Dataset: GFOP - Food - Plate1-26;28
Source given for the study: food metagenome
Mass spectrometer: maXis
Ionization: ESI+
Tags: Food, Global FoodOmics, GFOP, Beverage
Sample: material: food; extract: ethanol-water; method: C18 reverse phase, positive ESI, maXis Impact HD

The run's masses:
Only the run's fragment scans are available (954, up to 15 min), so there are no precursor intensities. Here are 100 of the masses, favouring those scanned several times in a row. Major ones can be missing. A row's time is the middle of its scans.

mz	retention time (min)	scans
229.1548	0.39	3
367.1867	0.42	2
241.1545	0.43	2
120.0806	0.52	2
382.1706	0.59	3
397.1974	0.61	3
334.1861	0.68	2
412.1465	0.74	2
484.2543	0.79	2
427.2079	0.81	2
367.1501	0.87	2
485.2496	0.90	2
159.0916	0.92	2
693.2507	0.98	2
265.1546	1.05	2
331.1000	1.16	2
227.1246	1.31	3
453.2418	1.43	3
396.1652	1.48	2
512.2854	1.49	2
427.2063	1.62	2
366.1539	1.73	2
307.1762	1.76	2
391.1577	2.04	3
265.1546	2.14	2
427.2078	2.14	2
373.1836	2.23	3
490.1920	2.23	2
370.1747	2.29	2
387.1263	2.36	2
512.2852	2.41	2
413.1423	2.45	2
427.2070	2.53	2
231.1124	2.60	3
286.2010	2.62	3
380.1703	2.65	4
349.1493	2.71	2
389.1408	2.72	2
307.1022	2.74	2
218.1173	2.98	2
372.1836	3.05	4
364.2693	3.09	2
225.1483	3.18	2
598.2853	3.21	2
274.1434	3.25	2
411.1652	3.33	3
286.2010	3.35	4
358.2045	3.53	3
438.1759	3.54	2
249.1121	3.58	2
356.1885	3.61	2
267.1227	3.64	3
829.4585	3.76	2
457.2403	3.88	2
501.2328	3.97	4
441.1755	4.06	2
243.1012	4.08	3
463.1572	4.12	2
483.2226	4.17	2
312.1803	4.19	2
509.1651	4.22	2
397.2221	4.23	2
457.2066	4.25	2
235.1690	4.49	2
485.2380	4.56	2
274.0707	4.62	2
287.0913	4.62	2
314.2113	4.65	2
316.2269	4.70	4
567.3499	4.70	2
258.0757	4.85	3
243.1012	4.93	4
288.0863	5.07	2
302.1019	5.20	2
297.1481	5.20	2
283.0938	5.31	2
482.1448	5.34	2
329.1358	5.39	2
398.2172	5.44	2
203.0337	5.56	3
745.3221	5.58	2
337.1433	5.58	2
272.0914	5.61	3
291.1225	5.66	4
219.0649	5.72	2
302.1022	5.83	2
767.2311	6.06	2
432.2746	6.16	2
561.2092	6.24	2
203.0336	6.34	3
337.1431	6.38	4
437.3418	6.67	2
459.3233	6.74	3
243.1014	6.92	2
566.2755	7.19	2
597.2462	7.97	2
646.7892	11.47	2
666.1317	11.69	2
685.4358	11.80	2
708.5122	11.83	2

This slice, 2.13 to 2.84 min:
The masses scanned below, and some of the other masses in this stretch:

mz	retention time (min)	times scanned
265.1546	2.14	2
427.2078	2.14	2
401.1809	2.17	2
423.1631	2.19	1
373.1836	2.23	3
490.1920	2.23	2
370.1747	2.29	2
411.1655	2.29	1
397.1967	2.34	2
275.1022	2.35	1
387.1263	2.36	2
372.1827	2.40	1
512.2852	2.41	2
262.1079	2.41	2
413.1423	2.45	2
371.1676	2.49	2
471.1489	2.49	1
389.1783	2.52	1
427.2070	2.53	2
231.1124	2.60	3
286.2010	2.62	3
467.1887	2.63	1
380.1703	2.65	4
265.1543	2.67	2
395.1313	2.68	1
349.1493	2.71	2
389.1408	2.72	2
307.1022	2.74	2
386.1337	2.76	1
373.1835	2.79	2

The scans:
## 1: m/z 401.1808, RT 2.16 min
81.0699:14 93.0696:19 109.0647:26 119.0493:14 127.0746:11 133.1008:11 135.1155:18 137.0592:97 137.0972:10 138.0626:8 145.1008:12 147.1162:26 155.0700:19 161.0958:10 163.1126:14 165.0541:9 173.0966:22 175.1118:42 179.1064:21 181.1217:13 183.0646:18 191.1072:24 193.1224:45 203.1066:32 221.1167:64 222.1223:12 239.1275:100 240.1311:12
Likely formula C19H28O9 ([M+H]+, ion C19H29O9+).
Annotated peaks:
- 239.1275 C13H19O4+
- 221.1167 C13H17O3+
- 203.1066 C13H15O2+
- 193.1224 C12H17O2+
- 191.1072 C12H15O2+
- 183.0646 C9H11O4+
- 181.1217 C11H17O2+
- 179.1064 C11H15O2+
- 175.1118 C12H15O+
- 173.0966 C12H13O+
- 165.0541 C9H9O3+
- 161.0958 C11H13O+
- 155.0700 C8H11O3+
- 147.1162 C11H15+
- 145.1008 C11H13+
- 137.0592 C8H9O2+
- 133.1008 C10H13+
- 127.0746 C7H11O2+
- 119.0493 C8H7O+
- 109.0647 C7H9O+
- 93.0696 C7H9+
- 81.0699 C6H9+

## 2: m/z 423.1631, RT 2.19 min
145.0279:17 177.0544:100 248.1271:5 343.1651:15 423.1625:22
Elutes with scan 1, and together they fit one molecule, C19H28O9, as [M+H]+ there and [M+Na]+ here. The ion is then C19H28NaO9+.
Annotated peaks:
- 423.1625 precursor
- 177.0544 C10H9O3+
- 145.0279 C9H5O2+

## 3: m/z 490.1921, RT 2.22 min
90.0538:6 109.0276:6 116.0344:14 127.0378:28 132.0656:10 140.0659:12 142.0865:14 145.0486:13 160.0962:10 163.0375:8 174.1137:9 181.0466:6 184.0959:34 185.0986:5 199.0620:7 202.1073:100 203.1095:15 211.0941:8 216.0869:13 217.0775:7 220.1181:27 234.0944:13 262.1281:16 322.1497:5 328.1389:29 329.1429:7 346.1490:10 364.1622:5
Likely formula C21H31NO12 ([M+H]+, ion C21H32NO12+).
Annotated peaks:
- 346.1490 C15H24NO8+
- 328.1389 C15H22NO7+
- 322.1497 C13H24NO8+
- 262.1281 C11H20NO6+
- 220.1181 C9H18NO5+
- 216.0869 C9H14NO5+
- 202.1073 C9H16NO4+
- 184.0959 C9H14NO3+
- 160.0962 C7H14NO3+
- 145.0486 C6H9O4+
- 142.0865 C7H12NO2+
- 132.0656 C5H10NO3+
- 127.0378 C6H7O3+
- 116.0344 C4H6NO3+
- 109.0276 C6H5O2+
Ranked candidates for C21H31NO12 [M+H]+:
- Cc1occc(=O)c1OC1OC(COC(=O)CCNC(=O)C(O)C(C)(C)CO)C(O)C(O)C1O (in silico), p=0.10
- none of these, p=0.90

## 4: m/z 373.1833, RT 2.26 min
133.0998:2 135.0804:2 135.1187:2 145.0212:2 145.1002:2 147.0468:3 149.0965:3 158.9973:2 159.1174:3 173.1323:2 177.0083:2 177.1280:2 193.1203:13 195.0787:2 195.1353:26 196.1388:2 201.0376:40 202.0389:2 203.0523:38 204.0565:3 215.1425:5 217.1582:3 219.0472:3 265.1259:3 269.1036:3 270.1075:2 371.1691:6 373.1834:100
Likely formula C16H30O8 ([M+Na]+, ion C16H30NaO8+).
Annotated peaks:
- 373.1834 precursor
- 219.0472 C6H12NaO7+
- 217.1582 C15H21O+
- 215.1425 C15H19O+
- 203.0523 C6H12NaO6+
- 201.0376 C6H10NaO6+
- 195.1353 C10H20NaO2+
- 193.1203 C10H18NaO2+
- 177.1280 C12H17O+
- 173.1323 C13H17+
- 159.1174 C12H15+
- 149.0965 C10H13O+
- 145.1002 C11H13+
- 135.0804 C9H11O+

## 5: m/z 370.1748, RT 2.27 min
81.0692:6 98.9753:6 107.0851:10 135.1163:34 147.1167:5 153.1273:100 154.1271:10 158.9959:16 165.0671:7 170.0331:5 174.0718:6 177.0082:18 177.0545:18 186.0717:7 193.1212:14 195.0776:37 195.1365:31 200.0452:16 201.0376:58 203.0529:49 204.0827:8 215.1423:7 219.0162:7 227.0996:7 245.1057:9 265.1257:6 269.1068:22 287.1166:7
By mass alone: 153.1273 C10H17O+, 147.1167 C11H15+, 135.1163 C10H15+, 107.0851 C8H11+, 81.0692 C6H9+.

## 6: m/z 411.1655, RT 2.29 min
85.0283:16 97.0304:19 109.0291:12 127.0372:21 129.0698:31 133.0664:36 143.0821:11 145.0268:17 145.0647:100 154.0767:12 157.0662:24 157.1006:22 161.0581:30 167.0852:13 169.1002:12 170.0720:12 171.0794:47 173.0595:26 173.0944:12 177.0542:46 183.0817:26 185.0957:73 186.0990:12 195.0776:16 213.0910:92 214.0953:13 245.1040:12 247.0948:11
Likely formula C20H26O9 ([M+H]+, ion C20H27O9+).
Annotated peaks:
- 213.0910 C14H13O2+
- 185.0957 C13H13O+
- 177.0542 C10H9O3+
- 173.0595 C11H9O2+
- 171.0794 C12H11O+
- 170.0720 C12H10O+•
- 169.1002 C13H13+
- 167.0852 C13H11+
- 157.1006 C12H13+
- 154.0767 C12H10+•
- 145.0647 C10H9O+
- 129.0698 C10H9+
- 109.0291 C6H5O2+
- 85.0283 C4H5O2+

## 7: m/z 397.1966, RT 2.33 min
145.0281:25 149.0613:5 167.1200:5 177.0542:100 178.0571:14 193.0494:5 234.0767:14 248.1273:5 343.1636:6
Likely formula C19H28N2O7 ([M+H]+, ion C19H29N2O7+).
Annotated peaks:
- 343.1636 C19H23N2O4+ loss of 3 H2O
- 248.1273 C14H18NO3+
- 234.0767 C12H12NO4+
- 193.0494 C10H9O4+
- 177.0542 C10H9O3+
- 145.0281 C9H5O2+

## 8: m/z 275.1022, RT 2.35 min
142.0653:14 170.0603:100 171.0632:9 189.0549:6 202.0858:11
Likely formula C14H14N2O4 ([M+H]+, ion C14H15N2O4+). Class: Harmala alkaloids.
Annotated peaks:
- 202.0858 C12H12NO2+ loss of C2H3NO2
- 189.0549 C11H9O3+ loss of C3H6N2O
- 170.0603 C11H8NO+
- 142.0653 C10H8N+
Ranked candidates for C14H14N2O4 [M+H]+:
- COC(=O)C1NC(C(=O)O)Cc2c1[nH]c1ccccc21 (in silico), p=0.19
- none of these, p=0.81

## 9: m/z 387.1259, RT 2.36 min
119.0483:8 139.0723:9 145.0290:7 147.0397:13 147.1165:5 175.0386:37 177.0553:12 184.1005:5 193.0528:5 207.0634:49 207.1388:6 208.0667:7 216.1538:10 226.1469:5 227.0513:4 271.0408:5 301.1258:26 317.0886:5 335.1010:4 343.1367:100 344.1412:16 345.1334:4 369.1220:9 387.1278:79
Mass differences fit CO2 to 343.1367, C3H2O3 to 301.1258, C6H12O6 to 207.0634.

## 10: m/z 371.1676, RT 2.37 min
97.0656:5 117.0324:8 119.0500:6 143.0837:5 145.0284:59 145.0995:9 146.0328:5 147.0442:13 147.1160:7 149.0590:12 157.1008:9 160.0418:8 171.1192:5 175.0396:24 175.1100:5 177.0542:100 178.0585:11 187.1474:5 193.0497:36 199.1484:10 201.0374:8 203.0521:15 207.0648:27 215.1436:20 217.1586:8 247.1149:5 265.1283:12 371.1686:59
By mass alone: 157.1008 C12H13+, 147.1160 C11H15+.

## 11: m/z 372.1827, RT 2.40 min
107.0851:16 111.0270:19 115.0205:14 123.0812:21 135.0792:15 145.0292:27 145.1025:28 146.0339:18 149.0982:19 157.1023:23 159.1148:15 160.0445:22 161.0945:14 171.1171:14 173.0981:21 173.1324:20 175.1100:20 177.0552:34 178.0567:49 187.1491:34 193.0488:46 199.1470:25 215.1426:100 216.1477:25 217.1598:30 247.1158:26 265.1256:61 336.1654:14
By mass alone: 173.1324 C13H17+, 171.1171 C13H15+, 107.0851 C8H11+.

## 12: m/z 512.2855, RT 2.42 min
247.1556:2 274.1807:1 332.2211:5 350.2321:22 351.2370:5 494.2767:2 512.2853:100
Likely formula C26H41NO9 ([M+H]+, ion C26H42NO9+).
Annotated peaks:
- 512.2853 precursor
- 350.2321 C20H32NO4+
- 332.2211 C20H30NO3+
- 274.1807 C17H24NO2+

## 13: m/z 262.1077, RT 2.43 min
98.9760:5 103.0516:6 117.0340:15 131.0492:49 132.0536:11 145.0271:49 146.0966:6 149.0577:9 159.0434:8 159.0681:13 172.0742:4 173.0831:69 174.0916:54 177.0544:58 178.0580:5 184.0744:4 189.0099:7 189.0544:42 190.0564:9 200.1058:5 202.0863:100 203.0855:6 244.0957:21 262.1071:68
Ion C14H16NO4+; neutral C14H15NO4, RDBE 8; structure open.
Annotated peaks:
- 262.1071 precursor
- 244.0957 C14H14NO3+ loss of H2O
- 202.0863 C12H12NO2+ loss of C2H4O2
- 200.1058 C13H14NO+ loss of CH2O3
- 189.0544 C11H9O3+ loss of C3H7NO
- 177.0544 C10H9O3+ loss of C4H7NO
- 174.0916 C11H12NO+ loss of C3H4O3
- 173.0831 C11H11NO+•
- 159.0681 C10H9NO+•
- 159.0434 C10H7O2+
- 146.0966 C10H12N+
- 131.0492 C9H7O+
- 117.0340 C8H5O+

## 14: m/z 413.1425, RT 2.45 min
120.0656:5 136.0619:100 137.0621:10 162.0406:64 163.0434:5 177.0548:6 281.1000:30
[M+H]+ of C15H20N6O8. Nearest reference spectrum N6-Threonylcarbamoyladenosine, CC(O)C(NC(=O)Nc1ncnc2c1ncn2C1OC(CO)C(O)C1O)C(=O)O; the fit is partial, so an isomer is as likely.
Annotated peaks:
- 162.0406 C6H4N5O+
- 136.0619 C5H6N5+
- 120.0656 C4H10NO3+

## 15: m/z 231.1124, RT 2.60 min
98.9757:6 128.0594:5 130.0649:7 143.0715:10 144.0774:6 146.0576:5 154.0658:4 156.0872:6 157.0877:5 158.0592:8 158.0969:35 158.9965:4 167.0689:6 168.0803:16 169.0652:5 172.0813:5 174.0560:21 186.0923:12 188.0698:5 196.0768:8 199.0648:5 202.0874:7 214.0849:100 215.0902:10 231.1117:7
The ion is C13H15N2O2+.

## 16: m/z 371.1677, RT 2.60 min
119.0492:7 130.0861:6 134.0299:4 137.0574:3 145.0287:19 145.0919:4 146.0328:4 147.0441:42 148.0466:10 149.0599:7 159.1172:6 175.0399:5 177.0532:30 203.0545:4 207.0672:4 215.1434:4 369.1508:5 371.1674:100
By mass alone: 159.1172 C12H15+, 130.0861 C6H12NO2+.

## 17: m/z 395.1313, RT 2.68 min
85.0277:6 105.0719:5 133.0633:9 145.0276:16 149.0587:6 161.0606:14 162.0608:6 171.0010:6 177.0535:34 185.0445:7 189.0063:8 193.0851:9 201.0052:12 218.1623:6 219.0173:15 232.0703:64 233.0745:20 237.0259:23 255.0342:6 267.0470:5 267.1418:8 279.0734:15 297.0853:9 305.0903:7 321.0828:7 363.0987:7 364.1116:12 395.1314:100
By mass alone: 85.0277 C4H5O2+.

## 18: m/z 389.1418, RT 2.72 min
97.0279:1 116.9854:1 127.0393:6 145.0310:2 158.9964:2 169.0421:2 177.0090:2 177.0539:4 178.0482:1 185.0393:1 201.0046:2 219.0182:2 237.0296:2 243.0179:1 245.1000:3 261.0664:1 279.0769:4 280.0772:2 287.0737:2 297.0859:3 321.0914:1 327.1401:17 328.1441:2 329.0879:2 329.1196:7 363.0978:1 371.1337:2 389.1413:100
Tentative composition C15H26NaO10+. The call may need more than this one scan.
Annotated peaks:
- 389.1413 precursor
- 329.1196 C13H22NaO8+ loss of C2H4O2
- 327.1401 C14H24NaO7+ loss of CH2O3
- 287.0737 C10H16NaO8+
- 245.1000 C9H18NaO6+
- 177.0539 C10H9O3+
- 127.0393 C6H7O3+
- 97.0279 C5H5O2+
Ranked candidates for C15H26O10 [M+Na]+:
- CC(C)OC1OC(COC(=O)CC(C)(O)CC(=O)O)C(O)C(O)C1O, p=0.24
- CC(C)OC1OC(CO)C(OC(=O)CC(C)(O)CC(=O)O)C(O)C1O, p=0.06
- none of these, p=0.70

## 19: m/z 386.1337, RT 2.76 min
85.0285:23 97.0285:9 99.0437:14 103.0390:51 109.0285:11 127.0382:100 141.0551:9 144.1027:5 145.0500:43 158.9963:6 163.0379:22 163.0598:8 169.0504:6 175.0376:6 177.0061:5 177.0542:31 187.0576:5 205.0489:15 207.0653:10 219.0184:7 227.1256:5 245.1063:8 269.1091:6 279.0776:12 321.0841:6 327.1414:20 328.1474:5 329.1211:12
By mass alone: 141.0551 C7H9O3+, 109.0285 C6H5O2+, 103.0390 C4H7O3+, 99.0437 C5H7O2+, 97.0285 C5H5O2+, 85.0285 C4H5O2+.

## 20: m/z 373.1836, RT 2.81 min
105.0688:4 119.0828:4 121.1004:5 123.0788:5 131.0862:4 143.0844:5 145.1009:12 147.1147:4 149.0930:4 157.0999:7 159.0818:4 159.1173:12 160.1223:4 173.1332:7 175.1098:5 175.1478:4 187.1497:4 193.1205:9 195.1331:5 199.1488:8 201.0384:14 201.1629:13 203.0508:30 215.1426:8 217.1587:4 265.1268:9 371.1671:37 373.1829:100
Likely formula C16H30O8 ([M+Na]+, ion C16H30NaO8+).
Annotated peaks:
- 373.1829 precursor
- 265.1268 C11H21O7+
- 217.1587 C15H21O+
- 215.1426 C15H19O+
- 201.1629 C15H21+
- 201.0384 C8H9O6+
- 199.1488 C15H19+
- 193.1205 C10H18NaO2+
- 175.1478 C13H19+
- 175.1098 C10H16NaO+
- 173.1332 C13H17+
- 159.1173 C12H15+
- 149.0930 C8H14NaO+
- 145.1009 C11H13+
- 143.0844 C11H11+
- 131.0862 C10H11+
- 123.0788 C6H12NaO+
- 121.1004 C9H13+
- 105.0688 C8H9+

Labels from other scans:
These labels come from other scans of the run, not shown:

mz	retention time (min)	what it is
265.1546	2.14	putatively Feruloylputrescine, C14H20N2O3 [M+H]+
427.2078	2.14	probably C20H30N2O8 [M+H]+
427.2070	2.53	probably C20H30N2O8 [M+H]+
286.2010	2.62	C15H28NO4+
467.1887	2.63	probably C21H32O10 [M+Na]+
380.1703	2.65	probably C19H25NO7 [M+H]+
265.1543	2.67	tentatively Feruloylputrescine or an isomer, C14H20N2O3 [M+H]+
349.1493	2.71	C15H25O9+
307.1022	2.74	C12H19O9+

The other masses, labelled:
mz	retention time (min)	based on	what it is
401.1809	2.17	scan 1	probably C19H28O9 [M+H]+
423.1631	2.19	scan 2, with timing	probably [M+Na]+ of the molecule that gives 401.1809 (C19H28O9)
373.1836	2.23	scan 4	probably C16H30O8 [M+Na]+
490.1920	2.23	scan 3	probably C21H31NO12 [M+H]+
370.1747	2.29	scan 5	unlabelled
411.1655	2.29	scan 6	probably C20H26O9 [M+H]+
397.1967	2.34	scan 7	probably C19H28N2O7 [M+H]+
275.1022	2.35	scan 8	probably C14H14N2O4 [M+H]+
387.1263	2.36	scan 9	unlabelled
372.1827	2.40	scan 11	unlabelled
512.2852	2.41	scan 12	probably C26H41NO9 [M+H]+
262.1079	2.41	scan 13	C14H16NO4+
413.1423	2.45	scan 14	tentatively N6-Threonylcarbamoyladenosine or an isomer, C15H20N6O8 [M+H]+
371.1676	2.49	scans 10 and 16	unlabelled
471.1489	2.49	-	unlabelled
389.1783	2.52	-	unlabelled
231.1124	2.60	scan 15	probably C13H15N2O2+
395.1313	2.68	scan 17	unlabelled
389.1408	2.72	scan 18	tentatively C15H26NaO10+
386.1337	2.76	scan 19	unlabelled
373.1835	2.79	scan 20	probably C16H30O8 [M+Na]+

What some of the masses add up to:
- At 2.17 min, 2 masses probably come from one molecule, C19H28O9: 401.1809 [M+H]+ and 423.1631 [M+Na]+.